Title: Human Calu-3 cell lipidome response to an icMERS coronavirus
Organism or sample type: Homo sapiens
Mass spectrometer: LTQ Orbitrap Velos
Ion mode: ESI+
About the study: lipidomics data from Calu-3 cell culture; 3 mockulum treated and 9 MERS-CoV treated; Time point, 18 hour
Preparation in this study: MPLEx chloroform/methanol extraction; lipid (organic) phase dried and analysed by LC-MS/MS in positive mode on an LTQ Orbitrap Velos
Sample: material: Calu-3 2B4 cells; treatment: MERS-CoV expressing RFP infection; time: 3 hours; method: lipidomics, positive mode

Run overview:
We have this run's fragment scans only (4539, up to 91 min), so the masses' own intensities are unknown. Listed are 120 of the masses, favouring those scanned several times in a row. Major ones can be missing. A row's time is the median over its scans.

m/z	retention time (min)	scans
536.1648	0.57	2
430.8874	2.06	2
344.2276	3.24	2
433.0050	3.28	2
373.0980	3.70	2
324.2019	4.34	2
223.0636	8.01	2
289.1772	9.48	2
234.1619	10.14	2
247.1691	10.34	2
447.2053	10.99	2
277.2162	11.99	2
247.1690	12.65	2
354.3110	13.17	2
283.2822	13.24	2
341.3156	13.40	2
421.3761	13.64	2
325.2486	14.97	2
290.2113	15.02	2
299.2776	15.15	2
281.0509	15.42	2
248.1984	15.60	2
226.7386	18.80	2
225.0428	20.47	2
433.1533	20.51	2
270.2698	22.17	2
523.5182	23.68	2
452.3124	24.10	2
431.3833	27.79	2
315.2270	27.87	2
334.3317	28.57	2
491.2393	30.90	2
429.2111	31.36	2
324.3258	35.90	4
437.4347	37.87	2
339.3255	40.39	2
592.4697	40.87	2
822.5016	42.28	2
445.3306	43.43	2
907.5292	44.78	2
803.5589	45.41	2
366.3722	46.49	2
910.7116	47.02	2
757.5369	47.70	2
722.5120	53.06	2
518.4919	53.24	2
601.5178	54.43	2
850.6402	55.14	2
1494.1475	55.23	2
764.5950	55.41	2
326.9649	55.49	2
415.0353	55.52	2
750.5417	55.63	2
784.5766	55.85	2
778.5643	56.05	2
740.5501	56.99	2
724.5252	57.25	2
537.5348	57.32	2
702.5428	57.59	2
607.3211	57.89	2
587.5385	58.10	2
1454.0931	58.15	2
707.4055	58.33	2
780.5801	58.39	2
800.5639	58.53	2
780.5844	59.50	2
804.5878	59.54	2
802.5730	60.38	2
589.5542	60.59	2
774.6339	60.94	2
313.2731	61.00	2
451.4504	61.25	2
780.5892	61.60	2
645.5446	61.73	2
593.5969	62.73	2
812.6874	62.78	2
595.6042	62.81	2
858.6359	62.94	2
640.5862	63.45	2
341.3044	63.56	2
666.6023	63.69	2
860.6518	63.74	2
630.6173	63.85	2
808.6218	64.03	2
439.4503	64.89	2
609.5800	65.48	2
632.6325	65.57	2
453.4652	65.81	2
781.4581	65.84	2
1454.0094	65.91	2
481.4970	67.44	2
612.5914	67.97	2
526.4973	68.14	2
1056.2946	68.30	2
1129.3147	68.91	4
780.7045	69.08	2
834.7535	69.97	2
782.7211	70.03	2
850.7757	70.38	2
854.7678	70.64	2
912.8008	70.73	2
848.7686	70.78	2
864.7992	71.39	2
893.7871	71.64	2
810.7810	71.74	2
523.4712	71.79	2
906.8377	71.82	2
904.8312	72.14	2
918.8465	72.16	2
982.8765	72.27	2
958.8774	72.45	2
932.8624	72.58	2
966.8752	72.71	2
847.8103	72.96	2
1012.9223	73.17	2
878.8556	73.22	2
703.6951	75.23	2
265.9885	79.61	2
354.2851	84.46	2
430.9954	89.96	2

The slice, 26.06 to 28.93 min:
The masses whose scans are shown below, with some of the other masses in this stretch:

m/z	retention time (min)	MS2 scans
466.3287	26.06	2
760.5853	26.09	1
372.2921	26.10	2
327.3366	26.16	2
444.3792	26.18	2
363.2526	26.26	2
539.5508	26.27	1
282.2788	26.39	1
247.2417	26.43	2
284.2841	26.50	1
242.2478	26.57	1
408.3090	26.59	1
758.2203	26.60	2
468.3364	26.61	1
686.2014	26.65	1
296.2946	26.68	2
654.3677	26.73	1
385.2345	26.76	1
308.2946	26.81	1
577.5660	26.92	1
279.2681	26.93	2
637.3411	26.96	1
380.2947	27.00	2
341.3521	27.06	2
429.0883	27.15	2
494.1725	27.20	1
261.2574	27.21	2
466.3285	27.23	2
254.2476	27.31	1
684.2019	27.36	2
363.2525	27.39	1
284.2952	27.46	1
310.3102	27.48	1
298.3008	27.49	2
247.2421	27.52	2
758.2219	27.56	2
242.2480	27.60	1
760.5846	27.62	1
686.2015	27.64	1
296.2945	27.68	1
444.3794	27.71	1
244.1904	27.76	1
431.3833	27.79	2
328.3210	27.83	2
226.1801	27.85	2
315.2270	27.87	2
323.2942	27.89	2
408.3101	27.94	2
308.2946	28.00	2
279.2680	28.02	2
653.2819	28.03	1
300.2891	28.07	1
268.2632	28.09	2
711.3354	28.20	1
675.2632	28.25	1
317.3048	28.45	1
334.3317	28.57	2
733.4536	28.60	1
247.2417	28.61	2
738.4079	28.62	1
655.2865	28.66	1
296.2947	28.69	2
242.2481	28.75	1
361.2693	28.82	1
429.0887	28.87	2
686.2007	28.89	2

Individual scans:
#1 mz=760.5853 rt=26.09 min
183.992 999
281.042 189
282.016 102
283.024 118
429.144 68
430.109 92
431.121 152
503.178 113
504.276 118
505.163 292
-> A weak lead: PC 34:1, C42H83NO8P, [M]+. (p = 0.56).
Peak assignments:
183.992 C7H5O4P+•
281.042 C9H14O8P+

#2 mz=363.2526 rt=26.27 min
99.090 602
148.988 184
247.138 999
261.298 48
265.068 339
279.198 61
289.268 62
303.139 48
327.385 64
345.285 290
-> Best ion formula, uncertain: C22H35O4+. Some main peaks are unassigned, so the spectrum may be mixed.

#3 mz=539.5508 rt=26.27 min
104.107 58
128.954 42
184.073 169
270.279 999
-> Best ion formula, uncertain: C34H71N2O2+. (p = 0.73).
Peak assignments:
104.107 C5H14NO+
270.279 C17H36NO+

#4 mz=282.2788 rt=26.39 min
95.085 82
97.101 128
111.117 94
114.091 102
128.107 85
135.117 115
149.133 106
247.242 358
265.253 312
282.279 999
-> A weak lead: FA 18:1 amide, C18H35NO, [M+H]+. (p = 0.61).
Peak assignments:
95.085 C7H11+
97.101 C7H13+
111.117 C8H15+
114.091 C6H12NO+
128.107 C7H14NO+
135.117 C10H15+
149.133 C11H17+
247.242 C18H31+ (H2O + NH3 lost)
265.253 C18H33O+ (NH3 lost)
282.279 precursor

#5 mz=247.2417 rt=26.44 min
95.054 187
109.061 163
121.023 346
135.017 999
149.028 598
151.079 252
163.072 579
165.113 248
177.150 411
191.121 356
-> Composition C18H31+; not identified further. A better scan would help confirm this. Some main peaks are unassigned, so the spectrum may be mixed.

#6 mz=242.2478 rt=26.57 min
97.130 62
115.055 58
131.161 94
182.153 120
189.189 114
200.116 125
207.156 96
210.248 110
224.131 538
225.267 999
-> Best ion formula, uncertain: C15H32NO+. A better scan would help confirm this.

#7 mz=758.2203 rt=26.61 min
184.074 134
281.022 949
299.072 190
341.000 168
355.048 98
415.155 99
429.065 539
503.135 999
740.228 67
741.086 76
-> Likely siloxane background ion. A better scan would help confirm this. (p = 0.93)

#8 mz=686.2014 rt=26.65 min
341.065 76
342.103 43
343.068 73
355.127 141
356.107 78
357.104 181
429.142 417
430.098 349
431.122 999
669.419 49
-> Likely siloxane background ion. A better scan would help confirm this. (p = 0.93)

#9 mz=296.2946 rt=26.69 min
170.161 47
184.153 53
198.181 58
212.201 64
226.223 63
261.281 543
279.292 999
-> Best ion formula, uncertain: C19H38NO+. (p = 0.80).
Peak assignments:
212.201 C13H26NO+ (C6H12 lost)

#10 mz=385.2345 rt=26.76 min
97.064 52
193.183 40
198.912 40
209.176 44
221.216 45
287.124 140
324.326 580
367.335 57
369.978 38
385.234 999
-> Best ion formula, uncertain: C22H34NaO4+.

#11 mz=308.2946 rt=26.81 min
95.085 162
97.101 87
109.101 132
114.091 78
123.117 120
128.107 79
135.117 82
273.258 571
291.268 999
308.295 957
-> Composition C20H38NO+; not identified further. (p = 0.99).
Peak assignments:
95.085 C7H11+
97.101 C7H13+
109.101 C8H13+
114.091 C6H12NO+
123.117 C9H15+
128.107 C7H14NO+
135.117 C10H15+
273.258 C20H33+ (H2O + NH3 lost)
291.268 C20H35O+ (NH3 lost)
308.295 precursor

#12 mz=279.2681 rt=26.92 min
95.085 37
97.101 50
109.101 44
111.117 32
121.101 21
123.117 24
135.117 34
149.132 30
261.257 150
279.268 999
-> A weak lead: FA 19:1, C19H36O2, [M+H-H2O]+. (p = 0.52).
Peak assignments:
95.085 C7H11+
97.101 C7H13+
109.101 C8H13+
111.117 C8H15+
121.101 C9H13+
123.117 C9H15+
135.117 C10H15+
149.132 C11H17+
261.257 C19H33+ (H2O lost)
279.268 precursor

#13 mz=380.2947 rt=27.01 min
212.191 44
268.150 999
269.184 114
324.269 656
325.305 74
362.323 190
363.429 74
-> Composition C26H38NO+; not identified further. A better scan would help confirm this.

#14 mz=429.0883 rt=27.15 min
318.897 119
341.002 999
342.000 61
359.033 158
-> Likely siloxane background ion. A better scan would help confirm this. (p = 0.93)

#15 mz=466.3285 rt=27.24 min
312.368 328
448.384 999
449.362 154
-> Composition C23H49NO6P+; not identified further. A better scan would help confirm this. Some main peaks are unassigned, so the spectrum may be mixed.

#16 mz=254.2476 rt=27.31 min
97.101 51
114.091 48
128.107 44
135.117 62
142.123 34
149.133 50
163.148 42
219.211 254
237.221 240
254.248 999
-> A weak lead: FA 16:1 amide, C16H31NO, [M+H]+. (p = 0.58).
Peak assignments:
97.101 C7H13+
114.091 C6H12NO+
128.107 C7H14NO+
135.117 C10H15+
142.123 C8H16NO+
219.211 C16H27+ (H2O + NH3 lost)
237.221 C16H29O+ (NH3 lost)
254.248 precursor

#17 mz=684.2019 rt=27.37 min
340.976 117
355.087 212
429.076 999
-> Likely siloxane background ion. A better scan would help confirm this. (p = 0.93)

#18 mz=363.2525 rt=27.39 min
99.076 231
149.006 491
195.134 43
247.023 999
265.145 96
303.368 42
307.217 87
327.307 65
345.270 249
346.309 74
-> Composition C22H35O4+; not identified further. A better scan would help confirm this. Some main peaks are unassigned, so the spectrum may be mixed.

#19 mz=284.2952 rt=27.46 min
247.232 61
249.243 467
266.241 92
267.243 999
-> Best ion formula, uncertain: C18H38NO+. A better scan would help confirm this.

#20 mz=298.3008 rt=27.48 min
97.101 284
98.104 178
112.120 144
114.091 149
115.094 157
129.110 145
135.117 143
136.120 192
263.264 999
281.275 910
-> Precursor loses NH3 to 281.275, H2O + NH3 to 263.264. By mass alone: 97.101 C7H13+.

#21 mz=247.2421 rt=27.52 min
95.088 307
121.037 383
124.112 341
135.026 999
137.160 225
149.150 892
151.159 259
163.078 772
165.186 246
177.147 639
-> Composition C18H31+; not identified further. A better scan would help confirm this. Some main peaks are unassigned, so the spectrum may be mixed.

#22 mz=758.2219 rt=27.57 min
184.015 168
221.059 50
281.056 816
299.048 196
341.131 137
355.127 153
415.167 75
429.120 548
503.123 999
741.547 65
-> Likely siloxane background ion. A better scan would help confirm this. (p = 0.93)

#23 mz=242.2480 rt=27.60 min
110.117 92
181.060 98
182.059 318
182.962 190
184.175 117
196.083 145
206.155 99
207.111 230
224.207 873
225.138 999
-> Best ion formula, uncertain: C15H32NO+. A better scan would help confirm this.

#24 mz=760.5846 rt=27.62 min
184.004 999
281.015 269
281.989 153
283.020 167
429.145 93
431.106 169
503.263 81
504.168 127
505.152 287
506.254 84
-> Best ion formula, uncertain: C42H83NO8P+. A better scan would help confirm this.

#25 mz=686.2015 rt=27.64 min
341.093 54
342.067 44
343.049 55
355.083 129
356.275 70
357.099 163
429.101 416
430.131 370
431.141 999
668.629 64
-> Likely siloxane background ion. A better scan would help confirm this. (p = 0.93)

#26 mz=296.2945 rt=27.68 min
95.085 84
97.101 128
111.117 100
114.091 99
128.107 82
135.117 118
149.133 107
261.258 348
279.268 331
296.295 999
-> Composition C19H38NO+; not identified further. (p = 0.99).
Peak assignments:
95.085 C7H11+
97.101 C7H13+
111.117 C8H15+
114.091 C6H12NO+
128.107 C7H14NO+
135.117 C10H15+
149.133 C11H17+
261.258 C19H33+ (H2O + NH3 lost)
279.268 C19H35O+ (NH3 lost)
296.295 precursor

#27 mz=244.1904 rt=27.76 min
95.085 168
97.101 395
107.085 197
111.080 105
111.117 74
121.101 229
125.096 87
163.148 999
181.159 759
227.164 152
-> Composition C13H26NO3+; not identified further. (p = 1.00).
Peak assignments:
95.085 C7H11+
97.101 C7H13+
107.085 C8H11+
111.080 C7H11O+
111.117 C8H15+
121.101 C9H13+
125.096 C8H13O+
163.148 C12H19+
181.159 C12H21O+ (CH5NO2 lost)
227.164 C13H23O3+ (NH3 lost)

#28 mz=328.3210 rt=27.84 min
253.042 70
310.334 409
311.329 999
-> Best ion formula, uncertain: C20H42NO2+. Some main peaks are unassigned, so the spectrum may be mixed.

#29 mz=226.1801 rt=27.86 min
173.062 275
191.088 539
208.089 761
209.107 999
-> Composition C13H24NO2+; not identified further. A better scan would help confirm this. Some main peaks are unassigned, so the spectrum may be mixed.

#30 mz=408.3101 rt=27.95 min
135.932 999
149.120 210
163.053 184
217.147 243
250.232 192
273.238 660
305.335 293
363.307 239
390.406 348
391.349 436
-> Best ion formula, uncertain: C24H42NO4+. A better scan would help confirm this. Some main peaks are unassigned, so the spectrum may be mixed.

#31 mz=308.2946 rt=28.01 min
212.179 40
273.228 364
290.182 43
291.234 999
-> Composition C20H38NO+; not identified further. A better scan would help confirm this. Some main peaks are unassigned, so the spectrum may be mixed.

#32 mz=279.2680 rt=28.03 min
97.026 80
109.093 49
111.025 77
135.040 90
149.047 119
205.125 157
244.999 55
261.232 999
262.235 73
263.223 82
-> Composition C19H35O+; not identified further. A better scan would help confirm this. Some main peaks are unassigned, so the spectrum may be mixed.

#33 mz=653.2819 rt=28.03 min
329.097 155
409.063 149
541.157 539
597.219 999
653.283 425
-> Tentative formulas, best first: C36H42N2NaO8+ 0.19. Precursor loses C4H8 to 597.219.

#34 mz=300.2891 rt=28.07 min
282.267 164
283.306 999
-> Composition C18H38NO2+; not identified further. Some main peaks are unassigned, so the spectrum may be mixed.

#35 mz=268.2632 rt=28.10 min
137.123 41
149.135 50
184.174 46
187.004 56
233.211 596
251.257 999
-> Best ion formula, uncertain: C17H34NO+. A better scan would help confirm this. Some main peaks are unassigned, so the spectrum may be mixed.

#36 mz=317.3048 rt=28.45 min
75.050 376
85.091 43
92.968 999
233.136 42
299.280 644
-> Best ion formula, uncertain: C19H41O3+. A better scan would help confirm this. Some main peaks are unassigned, so the spectrum may be mixed.

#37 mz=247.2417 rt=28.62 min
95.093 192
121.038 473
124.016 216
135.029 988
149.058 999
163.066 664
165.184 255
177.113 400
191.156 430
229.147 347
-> Composition C18H31+; not identified further. A better scan would help confirm this. Some main peaks are unassigned, so the spectrum may be mixed.

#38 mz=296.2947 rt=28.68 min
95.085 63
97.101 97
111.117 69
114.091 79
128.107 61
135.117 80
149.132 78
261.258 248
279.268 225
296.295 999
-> Composition C19H38NO+; not identified further. (p = 1.00).
Peak assignments:
95.085 C7H11+
97.101 C7H13+
111.117 C8H15+
114.091 C6H12NO+
128.107 C7H14NO+
135.117 C10H15+
149.132 C11H17+
261.258 C19H33+ (H2O + NH3 lost)
279.268 C19H35O+ (NH3 lost)
296.295 precursor

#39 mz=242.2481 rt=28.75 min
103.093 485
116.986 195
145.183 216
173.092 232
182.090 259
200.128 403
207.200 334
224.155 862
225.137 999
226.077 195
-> Unknown.

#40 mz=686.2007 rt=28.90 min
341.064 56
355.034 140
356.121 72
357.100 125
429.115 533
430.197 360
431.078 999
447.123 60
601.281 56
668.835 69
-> Likely siloxane background ion. A better scan would help confirm this. (p = 0.93)

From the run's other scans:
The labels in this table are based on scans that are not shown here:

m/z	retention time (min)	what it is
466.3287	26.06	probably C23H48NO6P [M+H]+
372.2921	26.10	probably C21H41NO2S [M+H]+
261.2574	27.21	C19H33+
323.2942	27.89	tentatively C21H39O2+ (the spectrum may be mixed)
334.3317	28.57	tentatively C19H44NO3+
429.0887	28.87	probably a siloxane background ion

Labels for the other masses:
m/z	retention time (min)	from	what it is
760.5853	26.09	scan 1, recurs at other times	tentatively PC 34:1, C42H83NO8P [M]+ (perhaps background, or a peak's tail)
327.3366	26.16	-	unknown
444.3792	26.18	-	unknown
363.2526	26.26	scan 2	tentatively C22H35O4+ (the spectrum may be mixed)
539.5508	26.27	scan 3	tentatively C34H71N2O2+
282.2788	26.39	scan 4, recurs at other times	tentatively FA 18:1 amide, C18H35NO [M+H]+, usually a lab contaminant (perhaps background, or a peak's tail)
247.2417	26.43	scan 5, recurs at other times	probably C18H31+ (the spectrum may be mixed) (perhaps background, or a peak's tail)
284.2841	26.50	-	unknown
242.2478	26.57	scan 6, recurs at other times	tentatively C15H32NO+ (perhaps background, or a peak's tail)
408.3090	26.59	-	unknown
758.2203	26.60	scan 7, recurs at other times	probably a siloxane background ion (perhaps background, or a peak's tail)
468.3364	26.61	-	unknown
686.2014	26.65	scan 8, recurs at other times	probably a siloxane background ion (perhaps background, or a peak's tail)
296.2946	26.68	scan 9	tentatively C19H38NO+
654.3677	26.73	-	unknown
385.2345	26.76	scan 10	tentatively C22H34NaO4+
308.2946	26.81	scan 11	C20H38NO+
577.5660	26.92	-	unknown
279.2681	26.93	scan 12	tentatively FA 19:1, C19H36O2 [M+H-H2O]+
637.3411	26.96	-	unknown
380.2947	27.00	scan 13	probably C26H38NO+
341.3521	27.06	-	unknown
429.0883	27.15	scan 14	probably a siloxane background ion
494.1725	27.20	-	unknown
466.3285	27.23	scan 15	probably C23H49NO6P+ (the spectrum may be mixed)
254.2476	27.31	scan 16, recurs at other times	tentatively FA 16:1 amide, C16H31NO [M+H]+ (perhaps background, or a peak's tail)
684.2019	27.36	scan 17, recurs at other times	probably a siloxane background ion (perhaps background, or a peak's tail)
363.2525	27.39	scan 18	probably C22H35O4+ (the spectrum may be mixed)
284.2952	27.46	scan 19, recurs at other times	tentatively C18H38NO+ (perhaps background, or a peak's tail)
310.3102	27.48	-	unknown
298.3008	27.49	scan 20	unknown
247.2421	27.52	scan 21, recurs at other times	probably C18H31+ (the spectrum may be mixed) (perhaps background, or a peak's tail)
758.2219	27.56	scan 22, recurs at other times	probably a siloxane background ion (perhaps background, or a peak's tail)
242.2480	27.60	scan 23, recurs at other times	tentatively C15H32NO+ (perhaps background, or a peak's tail)
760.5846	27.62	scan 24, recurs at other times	tentatively C42H83NO8P+ (perhaps background, or a peak's tail)
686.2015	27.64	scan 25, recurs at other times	probably a siloxane background ion (perhaps background, or a peak's tail)
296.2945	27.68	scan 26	C19H38NO+
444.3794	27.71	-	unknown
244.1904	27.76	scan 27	C13H26NO3+
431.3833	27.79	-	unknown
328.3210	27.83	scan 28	tentatively C20H42NO2+ (the spectrum may be mixed)
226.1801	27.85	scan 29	probably C13H24NO2+ (the spectrum may be mixed)
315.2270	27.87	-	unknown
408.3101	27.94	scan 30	tentatively C24H42NO4+ (the spectrum may be mixed)
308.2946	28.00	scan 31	probably C20H38NO+ (the spectrum may be mixed)
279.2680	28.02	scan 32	probably C19H35O+ (the spectrum may be mixed)
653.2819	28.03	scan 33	unknown
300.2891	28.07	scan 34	probably C18H38NO2+ (the spectrum may be mixed)
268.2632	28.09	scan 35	tentatively C17H34NO+ (the spectrum may be mixed)
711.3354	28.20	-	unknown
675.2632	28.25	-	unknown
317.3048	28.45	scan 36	tentatively C19H41O3+ (the spectrum may be mixed)
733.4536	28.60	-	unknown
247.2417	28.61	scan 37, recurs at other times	probably C18H31+ (the spectrum may be mixed) (perhaps background, or a peak's tail)
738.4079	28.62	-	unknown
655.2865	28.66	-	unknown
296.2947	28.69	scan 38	C19H38NO+
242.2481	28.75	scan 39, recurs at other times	unknown (perhaps background, or a peak's tail)
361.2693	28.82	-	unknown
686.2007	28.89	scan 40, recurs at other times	probably a siloxane background ion (perhaps background, or a peak's tail)